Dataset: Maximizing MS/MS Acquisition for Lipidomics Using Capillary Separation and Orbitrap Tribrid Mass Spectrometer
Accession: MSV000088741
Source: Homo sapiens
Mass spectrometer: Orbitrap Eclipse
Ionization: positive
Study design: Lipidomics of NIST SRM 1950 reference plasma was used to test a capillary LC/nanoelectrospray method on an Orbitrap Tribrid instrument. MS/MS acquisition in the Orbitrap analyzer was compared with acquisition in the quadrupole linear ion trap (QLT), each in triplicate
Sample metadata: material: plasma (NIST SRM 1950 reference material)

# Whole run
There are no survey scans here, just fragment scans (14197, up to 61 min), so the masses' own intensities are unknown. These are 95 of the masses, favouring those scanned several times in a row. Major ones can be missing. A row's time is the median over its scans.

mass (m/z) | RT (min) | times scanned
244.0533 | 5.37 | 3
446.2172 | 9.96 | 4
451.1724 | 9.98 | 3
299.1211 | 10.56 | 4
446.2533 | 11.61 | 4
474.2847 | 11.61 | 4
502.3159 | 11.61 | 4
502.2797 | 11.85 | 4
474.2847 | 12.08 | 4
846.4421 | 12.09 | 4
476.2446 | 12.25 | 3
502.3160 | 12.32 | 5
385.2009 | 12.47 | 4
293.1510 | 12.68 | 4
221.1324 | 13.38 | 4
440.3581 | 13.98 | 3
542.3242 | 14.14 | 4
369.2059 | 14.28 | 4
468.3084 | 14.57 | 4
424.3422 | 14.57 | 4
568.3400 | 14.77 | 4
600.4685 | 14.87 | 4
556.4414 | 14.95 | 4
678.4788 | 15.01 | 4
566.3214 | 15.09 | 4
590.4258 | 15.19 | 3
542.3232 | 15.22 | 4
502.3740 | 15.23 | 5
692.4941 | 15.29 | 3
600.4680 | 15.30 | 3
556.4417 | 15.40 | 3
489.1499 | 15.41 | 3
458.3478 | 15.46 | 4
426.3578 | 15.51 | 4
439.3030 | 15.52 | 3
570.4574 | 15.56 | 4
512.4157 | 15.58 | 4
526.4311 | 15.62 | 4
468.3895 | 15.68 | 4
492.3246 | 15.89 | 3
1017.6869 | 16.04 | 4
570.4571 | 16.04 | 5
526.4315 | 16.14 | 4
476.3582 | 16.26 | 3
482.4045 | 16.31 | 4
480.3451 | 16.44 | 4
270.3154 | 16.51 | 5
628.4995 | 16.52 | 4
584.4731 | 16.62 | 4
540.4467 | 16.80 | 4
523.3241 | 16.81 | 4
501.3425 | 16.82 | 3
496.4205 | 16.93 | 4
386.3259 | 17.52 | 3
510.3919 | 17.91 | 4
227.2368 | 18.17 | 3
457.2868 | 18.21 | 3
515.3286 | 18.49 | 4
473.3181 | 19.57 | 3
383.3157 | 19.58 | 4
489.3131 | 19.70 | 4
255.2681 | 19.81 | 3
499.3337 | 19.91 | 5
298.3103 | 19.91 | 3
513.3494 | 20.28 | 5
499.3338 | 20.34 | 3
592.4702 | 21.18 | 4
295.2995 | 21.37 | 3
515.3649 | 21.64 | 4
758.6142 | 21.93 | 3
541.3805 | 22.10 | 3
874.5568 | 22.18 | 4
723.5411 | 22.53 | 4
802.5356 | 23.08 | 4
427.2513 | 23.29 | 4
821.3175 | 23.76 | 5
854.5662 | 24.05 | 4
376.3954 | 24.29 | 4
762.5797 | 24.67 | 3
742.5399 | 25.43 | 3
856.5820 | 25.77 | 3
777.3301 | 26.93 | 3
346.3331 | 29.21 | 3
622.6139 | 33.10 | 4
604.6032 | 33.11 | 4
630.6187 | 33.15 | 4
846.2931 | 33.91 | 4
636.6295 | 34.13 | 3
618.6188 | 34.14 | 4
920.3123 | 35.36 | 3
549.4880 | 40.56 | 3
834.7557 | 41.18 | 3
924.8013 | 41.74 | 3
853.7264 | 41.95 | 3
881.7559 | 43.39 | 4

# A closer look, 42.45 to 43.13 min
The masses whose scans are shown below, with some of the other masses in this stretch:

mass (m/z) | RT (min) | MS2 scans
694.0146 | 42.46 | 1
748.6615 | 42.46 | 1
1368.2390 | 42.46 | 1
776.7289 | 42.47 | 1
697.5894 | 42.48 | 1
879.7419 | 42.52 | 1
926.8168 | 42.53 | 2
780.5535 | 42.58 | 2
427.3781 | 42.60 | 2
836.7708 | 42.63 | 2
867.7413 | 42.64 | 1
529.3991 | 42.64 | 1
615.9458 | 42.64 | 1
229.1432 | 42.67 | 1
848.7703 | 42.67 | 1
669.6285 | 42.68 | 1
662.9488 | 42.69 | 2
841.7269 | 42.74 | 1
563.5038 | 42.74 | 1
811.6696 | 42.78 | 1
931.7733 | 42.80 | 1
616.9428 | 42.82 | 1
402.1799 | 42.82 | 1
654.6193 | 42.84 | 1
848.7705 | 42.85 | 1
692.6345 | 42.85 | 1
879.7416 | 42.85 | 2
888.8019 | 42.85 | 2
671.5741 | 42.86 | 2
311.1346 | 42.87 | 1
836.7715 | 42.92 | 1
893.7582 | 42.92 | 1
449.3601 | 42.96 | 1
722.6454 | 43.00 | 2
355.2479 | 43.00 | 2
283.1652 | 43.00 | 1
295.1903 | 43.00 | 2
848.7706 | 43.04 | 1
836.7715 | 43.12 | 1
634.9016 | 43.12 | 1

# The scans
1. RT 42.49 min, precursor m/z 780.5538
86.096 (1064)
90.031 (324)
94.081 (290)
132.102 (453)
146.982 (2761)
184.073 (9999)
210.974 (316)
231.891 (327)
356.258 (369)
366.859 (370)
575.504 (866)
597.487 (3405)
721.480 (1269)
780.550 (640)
Composition C42H80NNaO8P+; not identified further. Confidence 0.99. Class: Glycerophospholipids.
Peak assignments:
- m/z 86.096 C5H12N+
- m/z 132.102 C6H14NO2+
- m/z 146.982 C2H5NaO4P+
- m/z 597.487 C39H65O4+
- m/z 780.550 C42H80NNaO8P+ precursor

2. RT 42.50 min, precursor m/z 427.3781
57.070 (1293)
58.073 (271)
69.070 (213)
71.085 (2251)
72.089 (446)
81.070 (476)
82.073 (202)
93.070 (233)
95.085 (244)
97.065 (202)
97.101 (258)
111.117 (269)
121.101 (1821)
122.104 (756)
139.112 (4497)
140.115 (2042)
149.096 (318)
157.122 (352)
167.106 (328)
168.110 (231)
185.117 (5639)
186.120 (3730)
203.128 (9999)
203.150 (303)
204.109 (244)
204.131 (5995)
Likely formula C26H50O4 ([M+H]+, ion C26H51O4+). Confidence 0.99. Class: Fatty Acyls.
Peak assignments:
- m/z 57.070 C4H9+
- m/z 71.085 C5H11+
- m/z 81.070 C6H9+
- m/z 121.101 C9H13+
- m/z 139.112 C9H15O+
- m/z 185.117 C10H17O3+
- m/z 203.128 C10H19O4+
Candidates for C26H50O4 [M+H]+, with the chance of each:
- bis (2ethylhexyl) sebacate, CCCCC(CC)COC(=O)CCCCCCCCC(=O)OCC(CC)CCCC 0.10
- Dioctyl sebacate, CCCCCCCCOC(=O)CCCCCCCCC(=O)OCCCCCCCC 0.10
- bis(6-methylheptyl) decanedioate, CC(C)CCCCCOC(=O)CCCCCCCCC(=O)OCCCCCC(C)C 0.03
- none of these 0.77

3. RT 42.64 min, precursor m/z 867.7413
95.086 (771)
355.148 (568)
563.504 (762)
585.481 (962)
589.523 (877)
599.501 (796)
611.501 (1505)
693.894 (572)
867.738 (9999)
Composition C54H100NaO6+; not identified further. This scan alone may not settle the call.

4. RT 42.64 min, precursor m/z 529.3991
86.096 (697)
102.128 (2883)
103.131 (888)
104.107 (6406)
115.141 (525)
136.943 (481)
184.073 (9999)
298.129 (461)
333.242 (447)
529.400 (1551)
Fragments with one fitting formula: 104.107 C5H14NO+, 102.128 C6H16N+, 86.096 C5H12N+. Commonly read as 104.107 (choline), though other structures fit. Tentative formulas, best first: C32H53N2O4+, score 0.25.

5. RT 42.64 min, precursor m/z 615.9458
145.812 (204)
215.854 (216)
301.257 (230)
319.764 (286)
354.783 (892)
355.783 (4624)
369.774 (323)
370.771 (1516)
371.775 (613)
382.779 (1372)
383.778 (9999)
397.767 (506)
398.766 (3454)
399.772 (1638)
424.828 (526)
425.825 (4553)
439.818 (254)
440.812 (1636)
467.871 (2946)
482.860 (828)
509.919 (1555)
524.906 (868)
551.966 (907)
Likely inorganic or metal-containing ion. Confidence 0.80.

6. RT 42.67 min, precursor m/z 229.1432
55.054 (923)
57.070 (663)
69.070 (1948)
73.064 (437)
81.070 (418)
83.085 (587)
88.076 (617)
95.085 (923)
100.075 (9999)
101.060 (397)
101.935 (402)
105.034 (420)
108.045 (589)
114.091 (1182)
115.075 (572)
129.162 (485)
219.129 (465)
Fragments with one fitting formula: 115.075 C6H11O2+, 95.085 C7H11+, 83.085 C6H11+, 69.070 C5H9+, 57.070 C4H9+, 55.054 C4H7+.

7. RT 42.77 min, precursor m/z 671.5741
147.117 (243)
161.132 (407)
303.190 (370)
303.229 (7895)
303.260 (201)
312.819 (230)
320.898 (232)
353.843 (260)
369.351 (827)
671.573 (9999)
Tentatively the lipid CE 18:2 (C45H76O2, [M+Na]+). Confidence 0.56.
Peak assignments:
- m/z 161.132 C12H17+
- m/z 303.229 C18H32NaO2+
- m/z 369.351 C27H45+
- m/z 671.573 C45H76NaO2+ precursor

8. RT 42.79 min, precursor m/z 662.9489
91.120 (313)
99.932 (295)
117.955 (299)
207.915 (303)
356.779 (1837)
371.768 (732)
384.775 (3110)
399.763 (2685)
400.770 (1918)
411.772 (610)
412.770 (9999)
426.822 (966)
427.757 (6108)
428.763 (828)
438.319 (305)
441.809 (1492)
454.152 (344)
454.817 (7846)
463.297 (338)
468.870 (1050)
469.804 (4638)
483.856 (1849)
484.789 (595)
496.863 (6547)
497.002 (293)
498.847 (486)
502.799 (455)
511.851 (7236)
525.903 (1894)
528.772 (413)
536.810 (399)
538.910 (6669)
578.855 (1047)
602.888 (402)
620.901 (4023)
Likely inorganic or metal-containing ion. Confidence 0.80.

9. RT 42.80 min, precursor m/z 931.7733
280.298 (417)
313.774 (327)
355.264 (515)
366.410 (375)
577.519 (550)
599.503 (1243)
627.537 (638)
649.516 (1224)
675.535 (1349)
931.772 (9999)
Tentative composition C59H104NaO6+. Another ion of the same compound would help confirm this.

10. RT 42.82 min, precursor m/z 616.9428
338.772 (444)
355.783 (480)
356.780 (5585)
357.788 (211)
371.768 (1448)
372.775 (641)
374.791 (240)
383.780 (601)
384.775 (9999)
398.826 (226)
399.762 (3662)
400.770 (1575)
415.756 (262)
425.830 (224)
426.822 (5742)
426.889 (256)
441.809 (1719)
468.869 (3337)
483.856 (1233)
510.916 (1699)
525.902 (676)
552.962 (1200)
Likely inorganic or metal-containing ion. Confidence 0.80.

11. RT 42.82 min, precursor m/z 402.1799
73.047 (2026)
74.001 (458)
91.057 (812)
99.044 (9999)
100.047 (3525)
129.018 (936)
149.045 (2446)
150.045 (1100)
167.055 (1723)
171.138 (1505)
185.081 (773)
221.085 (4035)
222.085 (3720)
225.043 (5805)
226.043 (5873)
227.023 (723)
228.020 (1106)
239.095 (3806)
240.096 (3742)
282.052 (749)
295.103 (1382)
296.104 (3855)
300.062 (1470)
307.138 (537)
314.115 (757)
Fragments with one fitting formula: 129.018 C5H5O4+, 99.044 C5H7O2+.

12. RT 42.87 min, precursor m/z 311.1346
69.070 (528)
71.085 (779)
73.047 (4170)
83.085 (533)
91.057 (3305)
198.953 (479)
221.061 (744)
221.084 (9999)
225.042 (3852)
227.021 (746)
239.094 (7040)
Likely siloxane background ion. Confidence 0.95.

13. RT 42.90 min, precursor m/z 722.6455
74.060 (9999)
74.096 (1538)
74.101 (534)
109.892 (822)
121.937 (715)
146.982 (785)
Fragments with one fitting formula: 74.096 C4H12N+, 74.060 C3H8NO+. Tentative formulas, best first: C48H84NO3+, score 0.66.

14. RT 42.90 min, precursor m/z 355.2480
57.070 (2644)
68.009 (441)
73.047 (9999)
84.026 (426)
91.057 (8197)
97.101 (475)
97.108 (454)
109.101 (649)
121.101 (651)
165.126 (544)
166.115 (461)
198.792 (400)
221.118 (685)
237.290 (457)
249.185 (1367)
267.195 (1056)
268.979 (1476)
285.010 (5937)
Likely siloxane background ion. Confidence 0.95.

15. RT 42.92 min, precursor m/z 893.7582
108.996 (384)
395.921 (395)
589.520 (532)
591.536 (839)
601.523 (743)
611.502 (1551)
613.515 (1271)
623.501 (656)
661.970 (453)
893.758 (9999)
Likely formula C56H102O6 ([M+Na]+, ion C56H102NaO6+). Confidence 0.90. Class: Glycerolipids.
Peak assignments:
- m/z 611.502 C40H67O4+
- m/z 613.515 C38H70NaO4+
- m/z 623.501 C39H68NaO4+
- m/z 893.758 C56H102NaO6+ precursor

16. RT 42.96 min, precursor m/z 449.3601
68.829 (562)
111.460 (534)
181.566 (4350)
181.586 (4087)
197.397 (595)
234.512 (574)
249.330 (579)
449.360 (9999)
Composition C26H50NaO4+; not identified further. Another ion of the same compound would help confirm this.

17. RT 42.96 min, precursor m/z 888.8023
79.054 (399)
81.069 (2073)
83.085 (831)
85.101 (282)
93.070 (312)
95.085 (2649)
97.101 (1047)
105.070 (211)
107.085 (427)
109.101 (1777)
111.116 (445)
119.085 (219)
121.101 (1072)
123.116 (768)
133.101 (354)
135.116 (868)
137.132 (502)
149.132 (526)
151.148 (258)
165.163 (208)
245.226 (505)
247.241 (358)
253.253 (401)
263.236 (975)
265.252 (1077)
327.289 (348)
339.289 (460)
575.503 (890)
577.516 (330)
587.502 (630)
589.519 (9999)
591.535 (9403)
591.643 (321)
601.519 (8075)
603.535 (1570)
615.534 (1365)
Comes out with scan 15, and the two masses fit one molecule, C56H102O6, as [M+Na]+ there and [M+NH4]+ here. triacylglycerol; TG 53:3; C56H102O6; [M+NH4]+.
Peak assignments:
- m/z 81.069 C6H9+
- m/z 83.085 C6H11+
- m/z 95.085 C7H11+
- m/z 97.101 C7H13+
- m/z 107.085 C8H11+
- m/z 109.101 C8H13+
- m/z 111.116 C8H15+
- m/z 121.101 C9H13+
- m/z 123.116 C9H15+
- m/z 135.116 C10H15+
- m/z 137.132 C10H17+
- m/z 149.132 C11H17+
- m/z 245.226 C18H29+
- m/z 253.253 C17H33O+
- m/z 263.236 C18H31O+
- m/z 265.252 C18H33O+
- m/z 339.289 C21H39O3+
- m/z 575.503 C37H67O4+
- m/z 587.502 C38H67O4+
- m/z 589.519 C38H69O4+
- m/z 591.535 C38H71O4+
- m/z 601.519 C39H69O4+
- m/z 603.535 C39H71O4+
- m/z 615.534 C40H71O4+

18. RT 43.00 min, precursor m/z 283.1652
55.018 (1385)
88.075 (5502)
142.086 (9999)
Tentative composition C14H23N2O4+. Confidence 0.74.
Peak assignments:
- m/z 55.018 C3H3O+
- m/z 88.075 C4H10NO+
- m/z 142.086 C7H12NO2+

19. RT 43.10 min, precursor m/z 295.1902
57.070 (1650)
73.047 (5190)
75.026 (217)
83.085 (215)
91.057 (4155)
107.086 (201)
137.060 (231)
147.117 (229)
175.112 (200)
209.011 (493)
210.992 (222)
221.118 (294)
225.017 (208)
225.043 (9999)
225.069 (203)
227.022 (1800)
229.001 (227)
Likely siloxane background ion. Confidence 0.95.

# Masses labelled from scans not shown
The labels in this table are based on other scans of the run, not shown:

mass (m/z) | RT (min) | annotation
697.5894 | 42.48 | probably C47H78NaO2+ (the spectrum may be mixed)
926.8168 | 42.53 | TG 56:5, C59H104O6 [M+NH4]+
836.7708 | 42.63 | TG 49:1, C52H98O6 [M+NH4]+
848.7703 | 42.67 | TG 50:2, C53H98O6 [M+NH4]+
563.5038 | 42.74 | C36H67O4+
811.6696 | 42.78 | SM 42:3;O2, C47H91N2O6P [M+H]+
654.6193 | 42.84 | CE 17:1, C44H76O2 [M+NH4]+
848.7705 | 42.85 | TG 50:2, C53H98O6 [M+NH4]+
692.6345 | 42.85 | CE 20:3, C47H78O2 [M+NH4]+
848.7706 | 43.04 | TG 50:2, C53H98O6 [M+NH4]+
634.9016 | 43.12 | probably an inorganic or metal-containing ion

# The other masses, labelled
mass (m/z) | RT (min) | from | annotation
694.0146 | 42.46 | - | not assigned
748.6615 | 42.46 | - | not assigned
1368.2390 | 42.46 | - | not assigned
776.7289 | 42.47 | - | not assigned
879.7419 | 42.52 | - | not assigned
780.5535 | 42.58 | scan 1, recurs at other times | C42H80NNaO8P+ (perhaps background, or a peak's tail)
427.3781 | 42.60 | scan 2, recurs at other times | probably C26H50O4 [M+H]+ (perhaps background, or a peak's tail)
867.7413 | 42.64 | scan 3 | probably C54H100NaO6+
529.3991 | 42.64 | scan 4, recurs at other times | not assigned (perhaps background, or a peak's tail)
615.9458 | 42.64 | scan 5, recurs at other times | probably an inorganic or metal-containing ion (perhaps background, or a peak's tail)
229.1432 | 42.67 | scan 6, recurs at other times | not assigned (perhaps background, or a peak's tail)
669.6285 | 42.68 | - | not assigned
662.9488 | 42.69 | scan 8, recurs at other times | probably an inorganic or metal-containing ion (perhaps background, or a peak's tail)
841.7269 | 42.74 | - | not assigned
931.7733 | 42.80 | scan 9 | tentatively C59H104NaO6+
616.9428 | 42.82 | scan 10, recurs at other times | probably an inorganic or metal-containing ion (perhaps background, or a peak's tail)
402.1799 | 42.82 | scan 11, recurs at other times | not assigned (perhaps background, or a peak's tail)
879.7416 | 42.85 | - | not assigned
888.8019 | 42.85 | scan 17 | TG 53:3, C56H102O6 [M+NH4]+
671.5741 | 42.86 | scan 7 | tentatively CE 18:2, C45H76O2 [M+Na]+
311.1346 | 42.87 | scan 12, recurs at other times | probably a siloxane background ion (perhaps background, or a peak's tail)
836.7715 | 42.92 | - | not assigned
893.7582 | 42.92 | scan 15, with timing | probably [M+Na]+ of the molecule that gives 888.8019 (TG 53:3)
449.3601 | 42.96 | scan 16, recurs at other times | probably C26H50NaO4+ (perhaps background, or a peak's tail)
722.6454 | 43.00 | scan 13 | not assigned
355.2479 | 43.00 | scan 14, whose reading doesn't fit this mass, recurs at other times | not assigned (perhaps background, or a peak's tail)
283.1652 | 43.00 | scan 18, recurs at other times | tentatively C14H23N2O4+ (perhaps background, or a peak's tail)
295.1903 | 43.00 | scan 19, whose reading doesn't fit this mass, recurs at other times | not assigned (perhaps background, or a peak's tail)
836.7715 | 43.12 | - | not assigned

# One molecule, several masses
- At 42.85 min, 2 masses probably come from one molecule, TG 53:3 (C56H102O6): 888.8019 [M+NH4]+ and 893.7582 [M+Na]+.